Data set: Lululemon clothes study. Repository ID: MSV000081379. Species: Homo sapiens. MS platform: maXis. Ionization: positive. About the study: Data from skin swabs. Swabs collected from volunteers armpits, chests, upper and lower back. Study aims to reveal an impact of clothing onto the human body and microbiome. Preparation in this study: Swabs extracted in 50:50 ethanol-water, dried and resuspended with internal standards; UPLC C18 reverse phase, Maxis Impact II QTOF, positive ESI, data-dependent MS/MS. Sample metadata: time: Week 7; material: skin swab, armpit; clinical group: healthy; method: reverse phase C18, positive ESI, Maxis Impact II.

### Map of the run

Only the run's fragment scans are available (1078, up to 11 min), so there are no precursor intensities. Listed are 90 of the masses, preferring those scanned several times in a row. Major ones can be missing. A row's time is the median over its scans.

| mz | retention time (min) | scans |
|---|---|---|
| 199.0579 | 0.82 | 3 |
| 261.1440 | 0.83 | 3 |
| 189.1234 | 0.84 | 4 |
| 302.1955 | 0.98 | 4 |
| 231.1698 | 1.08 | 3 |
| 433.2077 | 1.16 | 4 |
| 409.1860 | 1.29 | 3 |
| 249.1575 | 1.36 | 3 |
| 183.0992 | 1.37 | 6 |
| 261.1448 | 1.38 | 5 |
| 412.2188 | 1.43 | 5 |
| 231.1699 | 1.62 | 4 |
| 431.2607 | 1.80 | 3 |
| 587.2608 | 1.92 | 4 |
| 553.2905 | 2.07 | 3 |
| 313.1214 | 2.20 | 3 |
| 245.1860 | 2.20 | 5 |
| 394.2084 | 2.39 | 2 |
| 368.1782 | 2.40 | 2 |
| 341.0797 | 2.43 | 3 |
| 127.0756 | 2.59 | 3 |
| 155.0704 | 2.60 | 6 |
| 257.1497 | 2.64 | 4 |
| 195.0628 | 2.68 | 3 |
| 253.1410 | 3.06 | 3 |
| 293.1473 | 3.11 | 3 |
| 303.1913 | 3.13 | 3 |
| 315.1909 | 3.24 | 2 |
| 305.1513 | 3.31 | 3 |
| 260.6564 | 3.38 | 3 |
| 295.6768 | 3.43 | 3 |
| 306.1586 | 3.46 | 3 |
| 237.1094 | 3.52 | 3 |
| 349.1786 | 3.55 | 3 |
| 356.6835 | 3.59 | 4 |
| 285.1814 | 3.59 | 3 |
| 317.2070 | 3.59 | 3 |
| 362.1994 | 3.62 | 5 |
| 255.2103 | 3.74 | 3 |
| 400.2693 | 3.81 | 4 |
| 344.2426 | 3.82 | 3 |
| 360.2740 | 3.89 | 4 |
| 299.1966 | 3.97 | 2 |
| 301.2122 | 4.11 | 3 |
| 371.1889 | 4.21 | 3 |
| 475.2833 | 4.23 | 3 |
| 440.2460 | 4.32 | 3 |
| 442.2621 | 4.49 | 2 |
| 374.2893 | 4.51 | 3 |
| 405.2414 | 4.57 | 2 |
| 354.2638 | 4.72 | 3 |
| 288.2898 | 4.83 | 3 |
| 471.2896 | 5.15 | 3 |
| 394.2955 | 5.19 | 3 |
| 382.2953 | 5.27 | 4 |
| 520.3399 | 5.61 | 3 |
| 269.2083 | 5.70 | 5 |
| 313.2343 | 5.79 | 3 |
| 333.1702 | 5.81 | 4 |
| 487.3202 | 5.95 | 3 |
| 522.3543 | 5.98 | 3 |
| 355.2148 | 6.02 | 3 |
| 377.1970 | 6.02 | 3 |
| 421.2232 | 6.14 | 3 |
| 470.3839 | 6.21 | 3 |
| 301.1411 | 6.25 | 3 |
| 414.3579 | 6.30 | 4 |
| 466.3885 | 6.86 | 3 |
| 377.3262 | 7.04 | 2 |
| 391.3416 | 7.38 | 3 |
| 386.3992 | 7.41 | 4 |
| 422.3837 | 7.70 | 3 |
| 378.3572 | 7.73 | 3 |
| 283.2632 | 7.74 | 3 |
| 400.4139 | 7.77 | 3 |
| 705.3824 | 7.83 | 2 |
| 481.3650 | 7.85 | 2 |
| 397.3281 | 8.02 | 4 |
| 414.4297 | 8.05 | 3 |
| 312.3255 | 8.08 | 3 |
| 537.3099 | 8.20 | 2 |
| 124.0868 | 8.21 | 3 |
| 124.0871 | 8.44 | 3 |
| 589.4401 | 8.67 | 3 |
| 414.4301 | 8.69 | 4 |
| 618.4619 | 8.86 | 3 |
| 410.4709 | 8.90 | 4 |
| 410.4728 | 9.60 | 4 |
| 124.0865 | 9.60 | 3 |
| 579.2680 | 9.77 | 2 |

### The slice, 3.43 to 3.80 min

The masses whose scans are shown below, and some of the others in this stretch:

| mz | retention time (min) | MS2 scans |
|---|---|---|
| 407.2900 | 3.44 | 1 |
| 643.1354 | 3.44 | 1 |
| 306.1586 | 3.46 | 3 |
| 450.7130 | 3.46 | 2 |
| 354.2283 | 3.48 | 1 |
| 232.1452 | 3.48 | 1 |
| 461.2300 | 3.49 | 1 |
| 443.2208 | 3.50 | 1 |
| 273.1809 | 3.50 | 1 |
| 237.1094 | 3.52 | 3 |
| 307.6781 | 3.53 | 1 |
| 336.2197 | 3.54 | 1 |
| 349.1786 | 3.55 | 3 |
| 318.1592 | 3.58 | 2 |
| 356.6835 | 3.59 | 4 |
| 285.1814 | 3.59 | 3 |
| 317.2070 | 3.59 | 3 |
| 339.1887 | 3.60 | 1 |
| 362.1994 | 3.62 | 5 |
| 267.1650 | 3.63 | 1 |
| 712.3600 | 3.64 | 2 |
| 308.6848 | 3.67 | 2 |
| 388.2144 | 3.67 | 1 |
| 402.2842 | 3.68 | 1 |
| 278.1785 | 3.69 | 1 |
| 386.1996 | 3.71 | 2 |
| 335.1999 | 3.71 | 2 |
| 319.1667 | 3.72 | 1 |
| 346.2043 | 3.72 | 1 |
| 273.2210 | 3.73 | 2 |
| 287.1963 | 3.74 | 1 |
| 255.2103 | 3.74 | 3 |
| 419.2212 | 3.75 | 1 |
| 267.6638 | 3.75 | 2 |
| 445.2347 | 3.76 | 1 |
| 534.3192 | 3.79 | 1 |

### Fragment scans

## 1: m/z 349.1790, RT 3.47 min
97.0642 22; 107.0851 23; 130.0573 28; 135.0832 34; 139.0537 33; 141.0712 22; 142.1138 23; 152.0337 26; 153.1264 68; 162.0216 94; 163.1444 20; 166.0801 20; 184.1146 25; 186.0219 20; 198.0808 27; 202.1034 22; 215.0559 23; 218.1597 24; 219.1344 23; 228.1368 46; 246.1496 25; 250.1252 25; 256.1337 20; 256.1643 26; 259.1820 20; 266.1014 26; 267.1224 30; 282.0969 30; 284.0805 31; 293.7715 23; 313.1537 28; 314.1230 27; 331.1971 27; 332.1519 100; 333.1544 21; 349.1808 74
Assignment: Tentative composition C15H29N2O5S+. This scan alone may not settle the call.
Peak formulas, by exact mass:
  349.1808 precursor
  332.1519 C15H26NO5S+ loss of NH3
  259.1820 C13H27N2OS+ loss of C2H2O4
  256.1337 C13H22NO2S+ loss of C2H7NO3
  250.1252 C14H20NOS+
  219.1344 C9H19N2O4+
  218.1597 C11H24NOS+
  198.0808 C6H16NO4S+
  186.0219 C7H8NO3S+
  184.1146 C10H18NS+
  163.1444 C7H19N2O2+
  162.0216 C5H8NO3S+
  153.1264 C10H17O+
  152.0337 C7H6NO3+
  141.0712 C11H9+
  135.0832 C6H15OS+
  107.0851 C8H11+
  97.0642 C6H9O+

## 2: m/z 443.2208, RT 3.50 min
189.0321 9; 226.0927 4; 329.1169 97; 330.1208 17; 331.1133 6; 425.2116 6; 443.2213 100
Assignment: Ranked ion formulas (unconfirmed): C21H35N2O6S+, score 0.18. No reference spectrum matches.

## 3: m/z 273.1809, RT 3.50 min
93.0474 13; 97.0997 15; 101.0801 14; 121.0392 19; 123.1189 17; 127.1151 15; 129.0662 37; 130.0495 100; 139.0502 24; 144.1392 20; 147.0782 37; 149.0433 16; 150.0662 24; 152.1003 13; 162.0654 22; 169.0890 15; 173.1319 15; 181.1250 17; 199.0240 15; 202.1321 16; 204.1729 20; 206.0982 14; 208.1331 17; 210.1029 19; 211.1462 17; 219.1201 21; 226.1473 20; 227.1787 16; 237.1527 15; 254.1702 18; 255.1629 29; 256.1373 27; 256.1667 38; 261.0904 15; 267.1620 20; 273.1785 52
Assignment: Tentative composition C13H25N2O4+. This scan alone may not settle the call.

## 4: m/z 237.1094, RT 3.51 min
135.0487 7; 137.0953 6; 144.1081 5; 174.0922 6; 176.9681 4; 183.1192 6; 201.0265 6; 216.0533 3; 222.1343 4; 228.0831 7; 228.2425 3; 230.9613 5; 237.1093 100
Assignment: Tentative composition C11H18NaO4+. Another ion of the same compound would help confirm this.

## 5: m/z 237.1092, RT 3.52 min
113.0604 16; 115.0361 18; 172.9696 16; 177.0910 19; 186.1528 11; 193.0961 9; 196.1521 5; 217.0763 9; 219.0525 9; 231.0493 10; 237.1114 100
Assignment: Tentative composition C11H18NaO4+. Another ion of the same compound would help confirm this.

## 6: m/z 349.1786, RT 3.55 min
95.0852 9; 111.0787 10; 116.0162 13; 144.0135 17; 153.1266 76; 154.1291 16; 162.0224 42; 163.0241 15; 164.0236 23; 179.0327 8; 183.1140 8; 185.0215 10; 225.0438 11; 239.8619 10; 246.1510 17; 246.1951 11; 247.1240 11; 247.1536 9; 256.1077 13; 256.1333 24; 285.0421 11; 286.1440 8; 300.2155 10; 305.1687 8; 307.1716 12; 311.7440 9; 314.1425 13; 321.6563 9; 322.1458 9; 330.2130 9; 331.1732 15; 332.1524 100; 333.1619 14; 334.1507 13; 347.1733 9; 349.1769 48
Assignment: Tentative composition C15H29N2O5S+. This scan alone may not settle the call.
Peak formulas, by exact mass:
  332.1524 C15H26NO5S+ loss of NH3
  314.1425 C15H24NO4S+ loss of H2O + NH3
  307.1716 C13H27N2O4S+ loss of C2H2O
  286.1440 C14H24NO3S+ loss of CH5NO2
  247.1536 C12H23O5+
  183.1140 C9H15N2O2+
  179.0327 C9H7O4+
  162.0224 C5H8NO3S+
  153.1266 C10H17O+
  116.0162 C4H6NOS+
  111.0787 C7H11O+
  95.0852 C7H11+

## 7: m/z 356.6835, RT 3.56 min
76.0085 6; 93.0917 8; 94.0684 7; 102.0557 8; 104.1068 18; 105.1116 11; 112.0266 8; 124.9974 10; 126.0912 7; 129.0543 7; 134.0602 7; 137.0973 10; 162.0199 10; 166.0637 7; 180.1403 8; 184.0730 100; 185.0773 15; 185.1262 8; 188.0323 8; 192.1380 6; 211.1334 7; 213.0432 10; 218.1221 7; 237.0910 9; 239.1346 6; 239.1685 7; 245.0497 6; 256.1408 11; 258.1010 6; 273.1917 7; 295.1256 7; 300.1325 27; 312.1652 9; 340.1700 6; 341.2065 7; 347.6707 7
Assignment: By mass alone: 104.1068 C5H14NO+, 102.0557 C4H8NO2+. No formula scored well. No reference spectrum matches.

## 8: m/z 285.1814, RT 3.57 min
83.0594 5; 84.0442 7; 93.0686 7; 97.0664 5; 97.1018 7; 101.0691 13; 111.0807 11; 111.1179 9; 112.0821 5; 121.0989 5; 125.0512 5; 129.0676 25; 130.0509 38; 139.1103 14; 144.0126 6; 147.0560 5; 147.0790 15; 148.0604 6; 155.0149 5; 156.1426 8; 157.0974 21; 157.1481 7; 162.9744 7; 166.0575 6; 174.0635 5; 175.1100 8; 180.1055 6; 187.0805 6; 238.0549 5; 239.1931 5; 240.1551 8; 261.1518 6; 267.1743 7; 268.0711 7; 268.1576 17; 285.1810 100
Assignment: Likely formula C14H24N2O4 ([M+H]+, ion C14H25N2O4+). Class: Carboxylic acids and derivatives.
Peak formulas, by exact mass:
  285.1810 precursor
  268.1576 C14H22NO4+ loss of NH3
  175.1100 C12H15O+
  157.0974 C7H13N2O2+
  148.0604 C5H10NO4+
  147.0790 C10H11O+
  147.0560 C8H7N2O+
  139.1103 C9H15O+
  130.0509 C5H8NO3+
  129.0676 C5H9N2O2+
  121.0989 C4H13N2O2+
  111.1179 C8H15+
  111.0807 C7H11O+
  97.1018 C7H13+
  97.0664 C6H9O+
  93.0686 C7H9+
  84.0442 C4H6NO+
  83.0594 C4H7N2+

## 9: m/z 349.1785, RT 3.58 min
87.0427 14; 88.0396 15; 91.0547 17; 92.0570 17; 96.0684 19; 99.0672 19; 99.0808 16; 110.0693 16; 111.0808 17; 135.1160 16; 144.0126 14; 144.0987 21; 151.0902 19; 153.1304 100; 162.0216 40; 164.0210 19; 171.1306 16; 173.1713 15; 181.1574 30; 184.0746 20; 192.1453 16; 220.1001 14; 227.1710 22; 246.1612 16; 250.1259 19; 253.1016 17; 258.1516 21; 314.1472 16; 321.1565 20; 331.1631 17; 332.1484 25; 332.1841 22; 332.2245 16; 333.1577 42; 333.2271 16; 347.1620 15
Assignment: Tentative composition C15H29N2O5S+. This scan alone may not settle the call.
Peak formulas, by exact mass:
  258.1516 C13H24NO2S+ loss of C2H5NO3
  253.1016 C12H17N2O2S+
  250.1259 C14H20NOS+
  220.1001 C9H18NO3S+
  181.1574 C12H21O+
  162.0216 C5H8NO3S+
  151.0902 C5H15N2OS+
  144.0126 C5H6NO2S+
  135.1160 C10H15+
  111.0808 C7H11O+
  99.0808 C6H11O+
  91.0547 C7H7+
  88.0396 C3H6NO2+
  87.0427 C4H7O2+

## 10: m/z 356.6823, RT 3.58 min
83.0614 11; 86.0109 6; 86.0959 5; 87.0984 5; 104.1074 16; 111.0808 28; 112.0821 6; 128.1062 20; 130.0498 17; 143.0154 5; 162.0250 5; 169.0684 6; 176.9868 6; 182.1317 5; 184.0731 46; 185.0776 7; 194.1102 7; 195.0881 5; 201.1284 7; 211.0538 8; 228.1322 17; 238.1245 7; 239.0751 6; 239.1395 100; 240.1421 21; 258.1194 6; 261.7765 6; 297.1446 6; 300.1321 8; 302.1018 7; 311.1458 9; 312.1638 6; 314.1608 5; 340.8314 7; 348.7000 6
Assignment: By mass alone: 104.1074 C5H14NO+, 86.0959 C5H12N+, 83.0614 C4H7N2+. No formula scored well. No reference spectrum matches.

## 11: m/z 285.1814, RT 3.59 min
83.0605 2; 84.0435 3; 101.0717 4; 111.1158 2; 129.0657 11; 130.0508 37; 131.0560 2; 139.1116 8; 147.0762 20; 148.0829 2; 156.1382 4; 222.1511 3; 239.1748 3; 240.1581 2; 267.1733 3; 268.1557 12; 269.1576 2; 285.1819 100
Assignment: The ion is C14H25N2O4+. Class: Carboxylic acids and derivatives.
Peak formulas, by exact mass:
  285.1819 precursor
  268.1557 C14H22NO4+ loss of NH3
  267.1733 C14H23N2O3+ loss of H2O
  240.1581 C13H22NO3+ loss of CH3NO
  239.1748 C13H23N2O2+ loss of CH2O2
  222.1511 C13H20NO2+ loss of CH5NO2
  156.1382 C9H18NO+
  147.0762 C5H11N2O3+
  139.1116 C9H15O+
  130.0508 C5H8NO3+
  129.0657 C5H9N2O2+
  111.1158 C8H15+
  101.0717 C4H9N2O+
  84.0435 C4H6NO+
  83.0605 C4H7N2+

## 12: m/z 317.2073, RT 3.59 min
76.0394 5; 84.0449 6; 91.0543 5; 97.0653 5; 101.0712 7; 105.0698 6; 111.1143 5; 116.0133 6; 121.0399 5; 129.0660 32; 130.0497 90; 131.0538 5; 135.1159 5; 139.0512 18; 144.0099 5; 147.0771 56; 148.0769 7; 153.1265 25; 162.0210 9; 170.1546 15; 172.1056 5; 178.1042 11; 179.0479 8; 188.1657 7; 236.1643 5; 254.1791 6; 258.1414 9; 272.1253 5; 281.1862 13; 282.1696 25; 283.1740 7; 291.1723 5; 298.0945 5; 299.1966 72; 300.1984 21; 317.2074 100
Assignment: Likely formula C15H28N2O5 ([M+H]+, ion C15H29N2O5+).
Ranked candidates for C15H28N2O5 [M+H]+:
  3-hydroxydecanoyl glutamine, CCCCCCCC(O)CC(=O)NC(CCC(N)=O)C(=O)O (in silico) 9%
  NC(=O)CCC(NC(=O)CCCCCCCCCO)C(=O)O (in silico) 4%
  something else 87%
Peak formulas, by exact mass:
  317.2074 precursor
  299.1966 C15H27N2O4+ loss of H2O
  282.1696 C15H24NO4+ loss of H2O + NH3
  281.1862 C15H25N2O3+ loss of 2 H2O
  236.1643 C14H22NO2+
  188.1657 C10H22NO2+
  170.1546 C10H20NO+
  153.1265 C10H17O+
  148.0769 C9H10NO+
  147.0771 C5H11N2O3+
  139.0512 C6H7N2O2+
  135.1159 C10H15+
  130.0497 C5H8NO3+
  129.0660 C5H9N2O2+
  121.0399 C6H5N2O+
  105.0698 C8H9+
  101.0712 C4H9N2O+
  97.0653 C6H9O+
  91.0543 C7H7+
  84.0449 C4H6NO+
  76.0394 C2H6NO2+

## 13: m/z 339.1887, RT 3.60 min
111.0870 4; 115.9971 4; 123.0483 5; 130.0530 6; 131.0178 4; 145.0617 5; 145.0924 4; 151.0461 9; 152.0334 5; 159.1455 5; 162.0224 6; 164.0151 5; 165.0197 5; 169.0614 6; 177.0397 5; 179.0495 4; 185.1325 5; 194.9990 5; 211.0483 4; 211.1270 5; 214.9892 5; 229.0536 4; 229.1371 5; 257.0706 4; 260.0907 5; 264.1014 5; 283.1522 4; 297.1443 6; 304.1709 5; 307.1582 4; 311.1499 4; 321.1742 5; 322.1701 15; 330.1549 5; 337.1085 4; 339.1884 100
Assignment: Elutes with scan 12, and the two masses fit one molecule, C15H28N2O5, as [M+H]+ there and [M+Na]+ here. The ion is then C15H28N2NaO5+.

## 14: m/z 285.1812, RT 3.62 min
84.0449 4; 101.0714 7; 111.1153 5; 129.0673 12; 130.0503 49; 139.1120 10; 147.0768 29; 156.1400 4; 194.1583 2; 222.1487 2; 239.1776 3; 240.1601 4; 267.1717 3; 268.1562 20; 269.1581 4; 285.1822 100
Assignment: The ion is C14H25N2O4+. Class: Carboxylic acids and derivatives.
Peak formulas, by exact mass:
  285.1822 precursor
  268.1562 C14H22NO4+ loss of NH3
  267.1717 C14H23N2O3+ loss of H2O
  240.1601 C13H22NO3+ loss of CH3NO
  239.1776 C13H23N2O2+ loss of CH2O2
  222.1487 C13H20NO2+ loss of CH5NO2
  156.1400 C9H18NO+
  147.0768 C5H11N2O3+
  139.1120 C9H15O+
  130.0503 C5H8NO3+
  129.0673 C5H9N2O2+
  111.1153 C8H15+
  101.0714 C4H9N2O+
  84.0449 C4H6NO+

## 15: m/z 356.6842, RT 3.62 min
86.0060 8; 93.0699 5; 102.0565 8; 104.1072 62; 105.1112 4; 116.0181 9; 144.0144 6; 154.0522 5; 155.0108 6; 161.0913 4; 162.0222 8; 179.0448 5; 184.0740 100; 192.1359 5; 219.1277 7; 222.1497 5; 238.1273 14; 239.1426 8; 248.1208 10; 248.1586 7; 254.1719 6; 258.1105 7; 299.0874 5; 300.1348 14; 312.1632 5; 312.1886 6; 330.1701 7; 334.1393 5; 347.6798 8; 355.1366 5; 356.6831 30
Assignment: By mass alone: 104.1072 C5H14NO+, 102.0565 C4H8NO2+. No formula scored well. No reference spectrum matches.

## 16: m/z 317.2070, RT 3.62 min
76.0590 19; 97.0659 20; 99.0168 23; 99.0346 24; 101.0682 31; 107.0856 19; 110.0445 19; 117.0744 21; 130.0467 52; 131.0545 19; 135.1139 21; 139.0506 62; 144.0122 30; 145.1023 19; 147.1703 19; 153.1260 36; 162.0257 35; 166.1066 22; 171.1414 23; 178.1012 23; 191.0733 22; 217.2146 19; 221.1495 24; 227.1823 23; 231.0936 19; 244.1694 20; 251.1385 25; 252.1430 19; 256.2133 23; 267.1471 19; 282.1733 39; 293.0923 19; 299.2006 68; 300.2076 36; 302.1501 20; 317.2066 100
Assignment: The ion is C15H29N2O5+. This scan alone may not settle the call.

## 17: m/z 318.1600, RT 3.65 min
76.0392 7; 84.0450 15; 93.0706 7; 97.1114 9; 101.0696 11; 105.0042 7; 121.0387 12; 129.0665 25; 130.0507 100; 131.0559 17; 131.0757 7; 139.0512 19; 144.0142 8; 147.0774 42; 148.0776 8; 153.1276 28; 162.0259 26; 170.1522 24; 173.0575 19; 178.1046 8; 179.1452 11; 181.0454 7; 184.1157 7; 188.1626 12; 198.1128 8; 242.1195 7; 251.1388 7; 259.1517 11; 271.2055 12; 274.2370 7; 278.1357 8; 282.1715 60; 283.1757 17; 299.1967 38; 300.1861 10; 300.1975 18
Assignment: By mass alone: 101.0696 C4H9N2O+, 93.0706 C7H9+, 84.0450 C4H6NO+, 76.0392 C2H6NO2+. No formula scored well. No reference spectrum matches.

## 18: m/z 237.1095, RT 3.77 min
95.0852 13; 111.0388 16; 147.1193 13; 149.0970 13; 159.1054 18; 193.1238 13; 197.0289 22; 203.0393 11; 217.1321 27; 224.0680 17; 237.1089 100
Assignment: The ion is C11H18NaO4+. Another ion of the same compound would help confirm this.

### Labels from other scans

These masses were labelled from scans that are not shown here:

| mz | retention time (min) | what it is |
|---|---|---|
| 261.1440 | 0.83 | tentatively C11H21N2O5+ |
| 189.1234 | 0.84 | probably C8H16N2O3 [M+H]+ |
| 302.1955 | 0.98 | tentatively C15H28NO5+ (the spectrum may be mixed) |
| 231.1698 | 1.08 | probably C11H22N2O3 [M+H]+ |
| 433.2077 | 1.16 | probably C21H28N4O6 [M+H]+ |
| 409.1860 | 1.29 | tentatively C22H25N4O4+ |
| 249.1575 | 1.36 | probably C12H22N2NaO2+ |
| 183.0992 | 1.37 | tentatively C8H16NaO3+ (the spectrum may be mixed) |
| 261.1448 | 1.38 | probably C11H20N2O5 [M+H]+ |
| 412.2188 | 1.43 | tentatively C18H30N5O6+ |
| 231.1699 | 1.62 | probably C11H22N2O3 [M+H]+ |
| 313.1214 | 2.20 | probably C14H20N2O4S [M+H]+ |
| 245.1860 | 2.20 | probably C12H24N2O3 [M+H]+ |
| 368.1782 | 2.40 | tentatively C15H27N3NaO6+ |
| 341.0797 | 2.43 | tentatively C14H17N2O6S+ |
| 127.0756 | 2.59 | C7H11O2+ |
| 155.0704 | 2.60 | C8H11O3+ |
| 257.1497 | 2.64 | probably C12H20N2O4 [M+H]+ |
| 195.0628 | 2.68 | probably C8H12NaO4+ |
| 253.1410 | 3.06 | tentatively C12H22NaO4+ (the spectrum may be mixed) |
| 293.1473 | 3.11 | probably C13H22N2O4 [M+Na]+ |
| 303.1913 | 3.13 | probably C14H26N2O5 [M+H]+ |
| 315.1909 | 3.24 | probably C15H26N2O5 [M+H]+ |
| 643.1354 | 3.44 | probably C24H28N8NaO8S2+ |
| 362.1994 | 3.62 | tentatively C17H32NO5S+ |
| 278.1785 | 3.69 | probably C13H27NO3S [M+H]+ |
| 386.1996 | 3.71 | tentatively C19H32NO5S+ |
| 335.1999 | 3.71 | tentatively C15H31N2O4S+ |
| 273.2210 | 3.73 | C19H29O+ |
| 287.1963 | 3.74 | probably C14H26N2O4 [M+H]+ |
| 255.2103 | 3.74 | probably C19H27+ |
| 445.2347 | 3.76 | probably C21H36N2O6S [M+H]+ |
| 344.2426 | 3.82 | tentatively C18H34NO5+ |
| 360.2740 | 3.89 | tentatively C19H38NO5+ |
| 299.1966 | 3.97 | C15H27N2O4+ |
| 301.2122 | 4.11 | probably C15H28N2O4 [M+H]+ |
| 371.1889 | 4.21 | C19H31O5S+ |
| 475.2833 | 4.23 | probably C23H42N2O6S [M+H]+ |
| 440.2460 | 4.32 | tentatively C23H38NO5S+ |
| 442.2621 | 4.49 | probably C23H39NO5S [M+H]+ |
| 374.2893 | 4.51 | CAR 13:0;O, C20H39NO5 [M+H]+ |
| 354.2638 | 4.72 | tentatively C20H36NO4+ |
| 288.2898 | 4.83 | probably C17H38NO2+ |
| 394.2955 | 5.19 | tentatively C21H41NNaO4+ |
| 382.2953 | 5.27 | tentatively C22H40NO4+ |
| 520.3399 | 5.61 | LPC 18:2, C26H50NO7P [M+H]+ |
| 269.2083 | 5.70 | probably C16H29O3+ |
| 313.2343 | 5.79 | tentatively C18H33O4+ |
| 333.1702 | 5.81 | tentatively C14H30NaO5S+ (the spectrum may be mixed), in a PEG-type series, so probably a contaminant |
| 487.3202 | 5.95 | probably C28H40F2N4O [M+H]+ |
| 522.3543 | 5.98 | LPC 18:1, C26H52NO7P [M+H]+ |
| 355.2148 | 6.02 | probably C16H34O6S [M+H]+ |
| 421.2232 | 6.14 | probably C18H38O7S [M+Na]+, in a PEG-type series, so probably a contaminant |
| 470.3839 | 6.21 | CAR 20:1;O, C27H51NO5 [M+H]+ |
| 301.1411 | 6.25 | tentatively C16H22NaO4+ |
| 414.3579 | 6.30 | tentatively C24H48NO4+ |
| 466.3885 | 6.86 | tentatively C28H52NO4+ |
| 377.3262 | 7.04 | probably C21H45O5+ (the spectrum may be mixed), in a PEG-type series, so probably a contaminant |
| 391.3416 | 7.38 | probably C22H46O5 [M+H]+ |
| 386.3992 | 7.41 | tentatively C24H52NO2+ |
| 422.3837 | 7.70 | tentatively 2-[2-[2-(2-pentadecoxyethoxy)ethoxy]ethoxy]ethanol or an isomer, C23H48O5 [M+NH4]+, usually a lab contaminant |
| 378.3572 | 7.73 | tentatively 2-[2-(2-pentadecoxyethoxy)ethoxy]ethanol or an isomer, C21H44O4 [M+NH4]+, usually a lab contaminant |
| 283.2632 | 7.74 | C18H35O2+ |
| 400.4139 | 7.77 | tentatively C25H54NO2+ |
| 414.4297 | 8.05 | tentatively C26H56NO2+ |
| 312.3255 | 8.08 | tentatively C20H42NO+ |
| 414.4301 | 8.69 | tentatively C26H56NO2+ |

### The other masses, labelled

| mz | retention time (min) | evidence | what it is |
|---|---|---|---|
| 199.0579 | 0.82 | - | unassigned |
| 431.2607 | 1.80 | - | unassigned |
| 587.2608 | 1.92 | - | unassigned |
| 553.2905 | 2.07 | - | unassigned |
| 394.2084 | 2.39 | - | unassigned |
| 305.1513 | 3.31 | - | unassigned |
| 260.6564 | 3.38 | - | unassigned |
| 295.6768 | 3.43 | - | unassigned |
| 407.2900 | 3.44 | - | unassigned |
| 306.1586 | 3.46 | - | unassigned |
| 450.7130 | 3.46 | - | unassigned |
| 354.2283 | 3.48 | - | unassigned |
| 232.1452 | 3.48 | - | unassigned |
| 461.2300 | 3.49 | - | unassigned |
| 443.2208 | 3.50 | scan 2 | unassigned |
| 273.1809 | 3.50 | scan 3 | tentatively C13H25N2O4+ |
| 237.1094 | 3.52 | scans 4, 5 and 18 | tentatively C11H18NaO4+ |
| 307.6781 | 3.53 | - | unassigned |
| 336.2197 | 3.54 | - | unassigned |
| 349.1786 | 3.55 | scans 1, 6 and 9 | tentatively C15H29N2O5S+ |
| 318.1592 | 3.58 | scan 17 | unassigned |
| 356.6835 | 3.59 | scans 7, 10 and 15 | unassigned |
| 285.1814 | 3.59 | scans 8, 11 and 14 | probably C14H24N2O4 [M+H]+ |
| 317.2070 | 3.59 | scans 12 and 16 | probably C15H28N2O5 [M+H]+ |
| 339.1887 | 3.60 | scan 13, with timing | probably [M+Na]+ of the molecule that gives 317.2070 (C15H28N2O5) |
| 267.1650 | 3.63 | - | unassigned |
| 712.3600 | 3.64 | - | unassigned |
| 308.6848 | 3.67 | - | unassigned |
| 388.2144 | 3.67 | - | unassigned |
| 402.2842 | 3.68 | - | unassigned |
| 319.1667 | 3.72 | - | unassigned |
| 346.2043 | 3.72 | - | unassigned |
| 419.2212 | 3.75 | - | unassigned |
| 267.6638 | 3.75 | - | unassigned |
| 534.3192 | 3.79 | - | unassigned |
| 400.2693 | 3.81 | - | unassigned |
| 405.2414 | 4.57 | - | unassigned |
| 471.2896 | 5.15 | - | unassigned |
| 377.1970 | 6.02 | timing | probably [M+Na]+ of the molecule that gives 355.2148 (C16H34O6S) |
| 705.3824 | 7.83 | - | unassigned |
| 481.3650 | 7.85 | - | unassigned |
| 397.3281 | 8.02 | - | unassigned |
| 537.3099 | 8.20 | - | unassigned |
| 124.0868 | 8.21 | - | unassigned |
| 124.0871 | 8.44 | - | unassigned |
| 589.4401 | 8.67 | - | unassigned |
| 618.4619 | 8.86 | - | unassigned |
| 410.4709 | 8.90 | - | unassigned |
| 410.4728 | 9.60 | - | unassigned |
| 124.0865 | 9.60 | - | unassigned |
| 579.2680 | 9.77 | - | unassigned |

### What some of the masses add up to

- At 3.59 min, 2 masses probably come from one molecule, C15H28N2O5: 317.2070 [M+H]+ and 339.1887 [M+Na]+.
- At 6.02 min, 2 masses probably come from one molecule, C16H34O6S: 355.2148 [M+H]+ and 377.1970 [M+Na]+.